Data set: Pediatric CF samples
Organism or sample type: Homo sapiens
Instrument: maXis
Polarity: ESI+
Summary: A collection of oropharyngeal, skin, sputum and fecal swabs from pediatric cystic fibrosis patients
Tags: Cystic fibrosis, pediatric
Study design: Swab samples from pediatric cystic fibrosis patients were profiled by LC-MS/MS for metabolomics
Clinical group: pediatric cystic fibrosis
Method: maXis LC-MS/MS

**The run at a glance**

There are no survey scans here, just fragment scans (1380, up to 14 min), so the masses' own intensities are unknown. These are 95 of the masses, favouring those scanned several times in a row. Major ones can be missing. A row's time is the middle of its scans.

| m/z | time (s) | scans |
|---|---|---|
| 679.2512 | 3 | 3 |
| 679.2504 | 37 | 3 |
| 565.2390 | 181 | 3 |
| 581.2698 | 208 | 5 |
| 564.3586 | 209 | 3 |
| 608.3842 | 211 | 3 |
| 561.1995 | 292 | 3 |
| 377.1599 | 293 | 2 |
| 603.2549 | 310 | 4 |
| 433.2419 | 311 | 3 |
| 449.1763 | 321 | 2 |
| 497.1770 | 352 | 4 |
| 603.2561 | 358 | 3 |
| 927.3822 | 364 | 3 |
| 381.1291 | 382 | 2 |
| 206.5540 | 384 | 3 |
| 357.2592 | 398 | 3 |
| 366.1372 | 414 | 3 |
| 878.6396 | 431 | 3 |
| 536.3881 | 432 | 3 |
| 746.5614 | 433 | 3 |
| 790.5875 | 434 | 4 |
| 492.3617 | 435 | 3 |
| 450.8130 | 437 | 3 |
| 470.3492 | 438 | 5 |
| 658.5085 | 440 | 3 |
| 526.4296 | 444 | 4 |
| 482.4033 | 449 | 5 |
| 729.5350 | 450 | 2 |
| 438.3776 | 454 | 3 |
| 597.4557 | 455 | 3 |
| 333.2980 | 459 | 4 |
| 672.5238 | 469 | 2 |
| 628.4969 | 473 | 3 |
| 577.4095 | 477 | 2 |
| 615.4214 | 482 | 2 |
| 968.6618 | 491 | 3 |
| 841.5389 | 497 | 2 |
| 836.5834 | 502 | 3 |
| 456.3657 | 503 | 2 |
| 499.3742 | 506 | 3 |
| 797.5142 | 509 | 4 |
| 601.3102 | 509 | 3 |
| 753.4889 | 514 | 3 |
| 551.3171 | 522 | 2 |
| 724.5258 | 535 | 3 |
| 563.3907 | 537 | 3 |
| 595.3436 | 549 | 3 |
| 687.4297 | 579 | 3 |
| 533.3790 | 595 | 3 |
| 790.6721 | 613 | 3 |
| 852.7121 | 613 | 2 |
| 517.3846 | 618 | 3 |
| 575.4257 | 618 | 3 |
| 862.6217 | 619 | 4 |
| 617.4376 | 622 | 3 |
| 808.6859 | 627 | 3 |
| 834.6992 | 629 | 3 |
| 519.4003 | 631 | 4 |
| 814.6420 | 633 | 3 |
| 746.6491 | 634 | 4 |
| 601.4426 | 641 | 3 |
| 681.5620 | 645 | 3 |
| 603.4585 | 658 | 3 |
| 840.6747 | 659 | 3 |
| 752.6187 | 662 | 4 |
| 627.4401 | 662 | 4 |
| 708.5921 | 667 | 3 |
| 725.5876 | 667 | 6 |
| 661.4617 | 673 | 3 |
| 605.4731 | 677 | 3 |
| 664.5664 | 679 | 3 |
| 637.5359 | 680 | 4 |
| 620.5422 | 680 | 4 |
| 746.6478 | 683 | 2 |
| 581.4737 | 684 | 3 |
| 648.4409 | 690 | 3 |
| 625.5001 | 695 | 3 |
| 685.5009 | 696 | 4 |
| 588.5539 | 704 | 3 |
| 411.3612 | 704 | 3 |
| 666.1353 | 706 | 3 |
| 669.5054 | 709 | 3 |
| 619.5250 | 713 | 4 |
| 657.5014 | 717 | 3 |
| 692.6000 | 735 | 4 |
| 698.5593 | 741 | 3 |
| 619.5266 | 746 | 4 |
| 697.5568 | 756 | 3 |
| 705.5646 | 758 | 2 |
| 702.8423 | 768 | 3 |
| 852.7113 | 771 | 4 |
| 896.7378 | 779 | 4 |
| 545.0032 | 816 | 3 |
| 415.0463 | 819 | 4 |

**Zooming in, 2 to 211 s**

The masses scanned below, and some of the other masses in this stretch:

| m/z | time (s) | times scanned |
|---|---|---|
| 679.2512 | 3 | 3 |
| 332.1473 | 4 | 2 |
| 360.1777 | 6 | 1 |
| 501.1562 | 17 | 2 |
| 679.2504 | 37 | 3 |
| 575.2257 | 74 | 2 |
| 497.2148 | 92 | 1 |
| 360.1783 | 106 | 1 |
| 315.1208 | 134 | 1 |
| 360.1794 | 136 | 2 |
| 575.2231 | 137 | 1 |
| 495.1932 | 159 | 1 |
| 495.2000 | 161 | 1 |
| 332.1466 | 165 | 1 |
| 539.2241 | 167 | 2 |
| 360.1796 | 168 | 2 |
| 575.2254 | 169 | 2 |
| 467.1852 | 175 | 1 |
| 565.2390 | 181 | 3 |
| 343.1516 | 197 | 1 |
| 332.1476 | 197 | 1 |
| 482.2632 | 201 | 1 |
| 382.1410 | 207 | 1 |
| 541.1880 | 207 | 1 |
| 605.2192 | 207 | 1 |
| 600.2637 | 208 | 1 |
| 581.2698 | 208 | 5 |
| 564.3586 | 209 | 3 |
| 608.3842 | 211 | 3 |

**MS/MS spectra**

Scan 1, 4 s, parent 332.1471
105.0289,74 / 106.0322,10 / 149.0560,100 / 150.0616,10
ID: The ion is C18H22NO5+. A better scan would help confirm this. Some main peaks are unassigned, so the spectrum may be mixed.

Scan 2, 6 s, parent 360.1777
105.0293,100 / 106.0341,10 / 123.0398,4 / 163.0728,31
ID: Tentative composition C20H26NO5+. A better scan would help confirm this. Some main peaks are unassigned, so the spectrum may be mixed.

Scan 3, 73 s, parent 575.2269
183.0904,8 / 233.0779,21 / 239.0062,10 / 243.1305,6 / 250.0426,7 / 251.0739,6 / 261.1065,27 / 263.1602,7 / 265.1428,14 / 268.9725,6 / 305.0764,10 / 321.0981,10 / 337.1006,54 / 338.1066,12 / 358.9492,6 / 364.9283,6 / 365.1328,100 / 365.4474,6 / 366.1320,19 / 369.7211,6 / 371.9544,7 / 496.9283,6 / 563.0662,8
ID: Tentative composition C31H36NaO9+. A better scan would help confirm this.

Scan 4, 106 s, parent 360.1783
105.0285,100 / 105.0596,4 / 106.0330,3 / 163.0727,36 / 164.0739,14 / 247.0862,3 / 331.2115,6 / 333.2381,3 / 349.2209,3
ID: The ion is C20H26NO5+. A better scan would help confirm this. Some main peaks are unassigned, so the spectrum may be mixed.

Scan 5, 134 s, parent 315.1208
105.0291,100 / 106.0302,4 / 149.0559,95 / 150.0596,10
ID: The ion is C18H19O5+. A better scan would help confirm this. Some main peaks are unassigned, so the spectrum may be mixed.

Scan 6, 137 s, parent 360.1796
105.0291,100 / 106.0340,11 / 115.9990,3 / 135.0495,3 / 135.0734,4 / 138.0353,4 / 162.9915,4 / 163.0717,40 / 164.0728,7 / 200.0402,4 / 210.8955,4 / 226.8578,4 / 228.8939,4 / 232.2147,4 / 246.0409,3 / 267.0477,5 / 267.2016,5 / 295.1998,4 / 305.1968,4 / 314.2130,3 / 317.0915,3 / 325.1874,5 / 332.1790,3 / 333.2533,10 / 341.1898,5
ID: Tentative composition C20H26NO5+. A better scan would help confirm this. Some main peaks are unassigned, so the spectrum may be mixed.

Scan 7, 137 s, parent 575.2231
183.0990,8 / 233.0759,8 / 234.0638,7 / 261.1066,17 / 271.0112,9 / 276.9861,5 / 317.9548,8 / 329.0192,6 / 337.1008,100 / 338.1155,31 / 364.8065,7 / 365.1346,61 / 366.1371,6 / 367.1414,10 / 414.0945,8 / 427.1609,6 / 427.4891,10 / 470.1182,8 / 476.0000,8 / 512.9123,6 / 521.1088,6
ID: Tentative composition C31H36NaO9+. A better scan would help confirm this. Some main peaks are unassigned, so the spectrum may be mixed.

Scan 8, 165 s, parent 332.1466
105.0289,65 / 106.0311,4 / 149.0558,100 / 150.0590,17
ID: Tentative composition C18H22NO5+. A better scan would help confirm this. Some main peaks are unassigned, so the spectrum may be mixed.

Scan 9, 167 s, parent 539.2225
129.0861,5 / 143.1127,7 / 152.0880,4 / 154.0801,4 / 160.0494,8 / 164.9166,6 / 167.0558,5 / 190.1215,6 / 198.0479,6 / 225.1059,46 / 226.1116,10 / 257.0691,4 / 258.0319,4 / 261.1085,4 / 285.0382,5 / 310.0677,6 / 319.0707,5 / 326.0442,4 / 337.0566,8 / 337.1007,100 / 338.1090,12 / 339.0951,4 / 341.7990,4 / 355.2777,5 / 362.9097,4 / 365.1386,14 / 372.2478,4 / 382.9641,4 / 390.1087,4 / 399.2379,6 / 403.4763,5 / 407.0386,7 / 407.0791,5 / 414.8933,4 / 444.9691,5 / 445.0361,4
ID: Tentative composition C28H36NaO9+. A better scan would help confirm this. Some main peaks are unassigned, so the spectrum may be mixed.

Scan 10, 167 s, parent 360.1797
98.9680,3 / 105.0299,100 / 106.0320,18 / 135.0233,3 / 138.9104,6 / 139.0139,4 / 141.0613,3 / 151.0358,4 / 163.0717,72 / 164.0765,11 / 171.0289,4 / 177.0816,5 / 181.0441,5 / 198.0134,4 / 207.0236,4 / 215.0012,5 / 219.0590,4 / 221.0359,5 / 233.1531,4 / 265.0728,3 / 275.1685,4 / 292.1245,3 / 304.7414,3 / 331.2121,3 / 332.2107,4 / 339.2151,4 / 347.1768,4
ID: The ion is C20H26NO5+. A better scan would help confirm this. Some main peaks are unassigned, so the spectrum may be mixed.

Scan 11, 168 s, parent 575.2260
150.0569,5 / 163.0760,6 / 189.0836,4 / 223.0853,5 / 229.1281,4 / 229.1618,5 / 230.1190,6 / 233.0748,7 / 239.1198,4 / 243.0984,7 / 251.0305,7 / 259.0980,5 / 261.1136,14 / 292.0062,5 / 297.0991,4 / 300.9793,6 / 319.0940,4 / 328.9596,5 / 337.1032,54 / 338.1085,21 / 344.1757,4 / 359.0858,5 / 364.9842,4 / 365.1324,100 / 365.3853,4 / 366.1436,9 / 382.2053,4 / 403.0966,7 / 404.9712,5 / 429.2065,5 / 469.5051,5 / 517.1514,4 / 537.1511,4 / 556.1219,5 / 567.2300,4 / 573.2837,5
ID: Tentative composition C31H36NaO9+. A better scan would help confirm this.

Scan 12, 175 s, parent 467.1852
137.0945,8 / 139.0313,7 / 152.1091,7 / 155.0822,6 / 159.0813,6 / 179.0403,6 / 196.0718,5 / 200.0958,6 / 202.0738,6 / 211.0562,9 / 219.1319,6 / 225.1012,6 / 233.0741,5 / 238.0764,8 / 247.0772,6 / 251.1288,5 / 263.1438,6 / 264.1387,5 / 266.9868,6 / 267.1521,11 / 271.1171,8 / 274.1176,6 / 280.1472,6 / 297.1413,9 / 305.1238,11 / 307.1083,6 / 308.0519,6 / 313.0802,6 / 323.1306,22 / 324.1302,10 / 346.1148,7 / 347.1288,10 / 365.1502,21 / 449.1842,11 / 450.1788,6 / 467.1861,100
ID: Tentative composition C21H32NaO10+. A better scan would help confirm this.

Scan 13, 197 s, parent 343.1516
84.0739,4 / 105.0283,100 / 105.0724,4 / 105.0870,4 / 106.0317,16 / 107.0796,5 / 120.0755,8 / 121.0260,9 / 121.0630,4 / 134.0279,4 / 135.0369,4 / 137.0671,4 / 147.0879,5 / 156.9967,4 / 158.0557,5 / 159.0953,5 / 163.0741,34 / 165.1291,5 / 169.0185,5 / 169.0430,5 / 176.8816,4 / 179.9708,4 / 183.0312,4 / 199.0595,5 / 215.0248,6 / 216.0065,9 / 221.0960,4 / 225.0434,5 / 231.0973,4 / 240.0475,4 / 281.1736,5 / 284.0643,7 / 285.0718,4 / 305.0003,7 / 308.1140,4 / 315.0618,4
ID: Tentative composition C20H23O5+. Some main peaks are unassigned, so the spectrum may be mixed.

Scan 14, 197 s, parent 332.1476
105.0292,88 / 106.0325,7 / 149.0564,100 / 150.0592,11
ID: The ion is C18H22NO5+. A better scan would help confirm this. Some main peaks are unassigned, so the spectrum may be mixed.

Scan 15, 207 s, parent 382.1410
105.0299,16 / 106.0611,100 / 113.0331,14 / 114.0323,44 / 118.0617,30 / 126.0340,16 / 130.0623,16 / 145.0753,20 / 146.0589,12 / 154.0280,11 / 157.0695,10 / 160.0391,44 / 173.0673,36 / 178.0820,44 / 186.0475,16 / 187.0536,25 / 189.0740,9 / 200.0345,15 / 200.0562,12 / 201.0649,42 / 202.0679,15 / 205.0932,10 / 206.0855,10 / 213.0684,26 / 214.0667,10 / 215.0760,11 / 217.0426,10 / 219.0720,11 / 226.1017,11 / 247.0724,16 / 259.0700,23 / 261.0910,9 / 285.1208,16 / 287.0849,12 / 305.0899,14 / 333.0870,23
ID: Tentative composition C17H24N3O5S+. A better scan would help confirm this.
Peak assignments: 105.0299 C2H5N2O3+; 145.0753 C9H9N2+; 146.0589 C9H8NO+; 160.0391 C9H6NO2+; 178.0820 C5H12N3O4+; 200.0345 C11H6NO3+; 201.0649 C11H9N2O2+; 213.0684 C9H13N2O2S+; 215.0760 C13H13NS+•; 217.0426 C11H9N2OS+; 226.1017 C12H18O2S+•; 247.0724 C15H9N3O+•; 259.0700 C13H11N2O4+; 261.0910 C10H17N2O4S+; 287.0849 C15H15N2O2S+

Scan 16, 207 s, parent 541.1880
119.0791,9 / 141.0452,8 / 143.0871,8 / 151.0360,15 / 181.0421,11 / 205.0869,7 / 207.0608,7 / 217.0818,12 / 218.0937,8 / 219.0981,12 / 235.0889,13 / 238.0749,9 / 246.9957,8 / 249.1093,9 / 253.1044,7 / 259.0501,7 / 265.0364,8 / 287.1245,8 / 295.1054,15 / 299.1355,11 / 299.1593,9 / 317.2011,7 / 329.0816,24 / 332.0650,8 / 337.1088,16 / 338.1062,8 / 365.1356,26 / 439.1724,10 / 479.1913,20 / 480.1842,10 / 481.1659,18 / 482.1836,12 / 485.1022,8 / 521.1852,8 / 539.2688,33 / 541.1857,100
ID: Neutral losses: C2H4O2 to 481.1659, C12H20O10 to 217.0818. No formula scored well. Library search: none.

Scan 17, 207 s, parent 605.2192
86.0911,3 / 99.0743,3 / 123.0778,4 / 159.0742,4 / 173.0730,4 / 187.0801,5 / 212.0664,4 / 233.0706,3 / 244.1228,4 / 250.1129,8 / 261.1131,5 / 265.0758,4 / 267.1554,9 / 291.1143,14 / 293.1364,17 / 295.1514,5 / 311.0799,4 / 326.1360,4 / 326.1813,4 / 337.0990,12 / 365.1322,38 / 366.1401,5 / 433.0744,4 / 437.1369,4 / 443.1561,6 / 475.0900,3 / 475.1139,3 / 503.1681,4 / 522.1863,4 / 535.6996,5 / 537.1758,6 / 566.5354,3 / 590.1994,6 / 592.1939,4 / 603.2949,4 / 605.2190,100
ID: Tentative composition C28H38NaO13+. A better scan would help confirm this.

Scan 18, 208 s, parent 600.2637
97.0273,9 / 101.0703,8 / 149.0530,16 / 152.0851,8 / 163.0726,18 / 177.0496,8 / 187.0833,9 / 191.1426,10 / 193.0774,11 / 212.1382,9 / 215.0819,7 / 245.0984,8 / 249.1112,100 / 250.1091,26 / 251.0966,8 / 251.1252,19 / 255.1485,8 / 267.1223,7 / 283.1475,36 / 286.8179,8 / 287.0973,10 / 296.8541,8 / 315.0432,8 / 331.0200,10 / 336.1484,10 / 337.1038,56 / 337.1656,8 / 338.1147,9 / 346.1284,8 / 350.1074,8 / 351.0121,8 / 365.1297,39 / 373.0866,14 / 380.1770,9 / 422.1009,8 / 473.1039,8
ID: Likely Lyoniresinol 9'-glucoside, COc1cc(C2c3c(cc(OC)c(O)c3OC)CC(CO)C2COC2OC(CO)C(O)C(O)C2O)cc(OC)c1O or a close isomer (C28H38O13, [M+NH4]+). A better scan would help confirm this.
Peak assignments: 97.0273 C5H5O2+; 191.1426 C13H19O+; 249.1112 C14H17O4+; 267.1223 C14H19O5+; 283.1475 C22H19+; 287.0973 C9H19O10+; 346.1284 C18H20NO6+; 350.1074 C13H20NO10+; 365.1297 C11H25O13+
Possible structures for C28H38O13 [M+NH4]+ (probability): 0.31 Lyoniresinol 9'-glucoside, COc1cc(C2c3c(cc(OC)c(O)c3OC)CC(CO)C2COC2OC(CO)C(O)C(O)C2O)cc(OC)c1O; 0.15 COc1cc(C2c3c(cc(OC)c(OC)c3O)CC(CO)C2COC2OC(CO)C(O)C(O)C2O)cc(OC)c1O; 0.06 COc1cc(C2c3c(cc(OC)c(OC)c3O)CC(COC3OC(CO)C(O)C(O)C3O)C2CO)cc(O)c1OC; 0.04 Lyoniresinol 9-glucoside, COc1cc(C2c3c(cc(OC)c(O)c3OC)CC(COC3OC(CO)C(O)C(O)C3O)C2CO)cc(OC)c1O; 0.04 COc1cc(C2c3cc(OC)c(O)c(OC)c3CC(CO)C2COC2OC(CO)C(O)C(O)C2O)cc(OC)c1O; 0.40 none of these

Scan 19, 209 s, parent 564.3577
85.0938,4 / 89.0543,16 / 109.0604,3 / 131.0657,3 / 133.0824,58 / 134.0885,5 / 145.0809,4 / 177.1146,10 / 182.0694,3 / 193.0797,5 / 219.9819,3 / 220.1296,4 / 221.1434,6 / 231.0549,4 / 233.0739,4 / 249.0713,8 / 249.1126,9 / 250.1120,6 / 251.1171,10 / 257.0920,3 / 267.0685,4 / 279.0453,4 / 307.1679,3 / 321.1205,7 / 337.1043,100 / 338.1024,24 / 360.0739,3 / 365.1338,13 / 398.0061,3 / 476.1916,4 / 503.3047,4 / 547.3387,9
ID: Tentative composition C24H54NO13+. A better scan would help confirm this. Some main peaks are unassigned, so the spectrum may be mixed.

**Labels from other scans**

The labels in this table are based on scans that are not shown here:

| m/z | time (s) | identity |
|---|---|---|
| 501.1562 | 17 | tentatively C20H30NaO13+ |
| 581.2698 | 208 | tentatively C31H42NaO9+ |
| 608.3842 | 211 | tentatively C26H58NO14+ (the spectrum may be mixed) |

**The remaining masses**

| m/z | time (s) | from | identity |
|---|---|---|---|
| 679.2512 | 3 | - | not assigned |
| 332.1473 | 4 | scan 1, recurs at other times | probably C18H22NO5+ (the spectrum may be mixed) (perhaps background, or a peak's tail) |
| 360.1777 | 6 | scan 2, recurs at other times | tentatively C20H26NO5+ (the spectrum may be mixed) (perhaps background, or a peak's tail) |
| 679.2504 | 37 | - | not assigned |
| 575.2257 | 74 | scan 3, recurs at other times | tentatively C31H36NaO9+ (perhaps background, or a peak's tail) |
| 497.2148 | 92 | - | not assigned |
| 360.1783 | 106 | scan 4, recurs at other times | probably C20H26NO5+ (the spectrum may be mixed) (perhaps background, or a peak's tail) |
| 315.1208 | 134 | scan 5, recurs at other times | probably C18H19O5+ (the spectrum may be mixed) (perhaps background, or a peak's tail) |
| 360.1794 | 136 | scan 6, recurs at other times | tentatively C20H26NO5+ (the spectrum may be mixed) (perhaps background, or a peak's tail) |
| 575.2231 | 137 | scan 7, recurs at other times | tentatively C31H36NaO9+ (the spectrum may be mixed) (perhaps background, or a peak's tail) |
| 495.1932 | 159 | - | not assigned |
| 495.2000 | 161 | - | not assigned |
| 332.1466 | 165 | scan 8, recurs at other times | tentatively C18H22NO5+ (the spectrum may be mixed) (perhaps background, or a peak's tail) |
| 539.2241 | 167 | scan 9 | tentatively C28H36NaO9+ (the spectrum may be mixed) |
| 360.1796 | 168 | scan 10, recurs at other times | probably C20H26NO5+ (the spectrum may be mixed) (perhaps background, or a peak's tail) |
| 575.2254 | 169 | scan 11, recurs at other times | tentatively C31H36NaO9+ (perhaps background, or a peak's tail) |
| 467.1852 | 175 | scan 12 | tentatively C21H32NaO10+ |
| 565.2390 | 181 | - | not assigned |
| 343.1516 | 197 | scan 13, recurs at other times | tentatively C20H23O5+ (the spectrum may be mixed) (perhaps background, or a peak's tail) |
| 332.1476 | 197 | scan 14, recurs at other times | probably C18H22NO5+ (the spectrum may be mixed) (perhaps background, or a peak's tail) |
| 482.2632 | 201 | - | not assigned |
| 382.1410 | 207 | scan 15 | tentatively C17H24N3O5S+ |
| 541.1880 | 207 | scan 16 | not assigned |
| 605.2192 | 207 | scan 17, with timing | probably [M+Na]+ of the molecule that gives 600.2637 (likely Lyoniresinol 9'-glucoside or an isomer) |
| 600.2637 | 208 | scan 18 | likely Lyoniresinol 9'-glucoside or an isomer, C28H38O13 [M+NH4]+ |
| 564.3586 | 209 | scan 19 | tentatively C24H54NO13+ (the spectrum may be mixed) |

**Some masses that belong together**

- At 208 s, 2 masses probably come from one molecule, likely Lyoniresinol 9'-glucoside or an isomer (C28H38O13): 600.2637 [M+NH4]+ and 605.2192 [M+Na]+.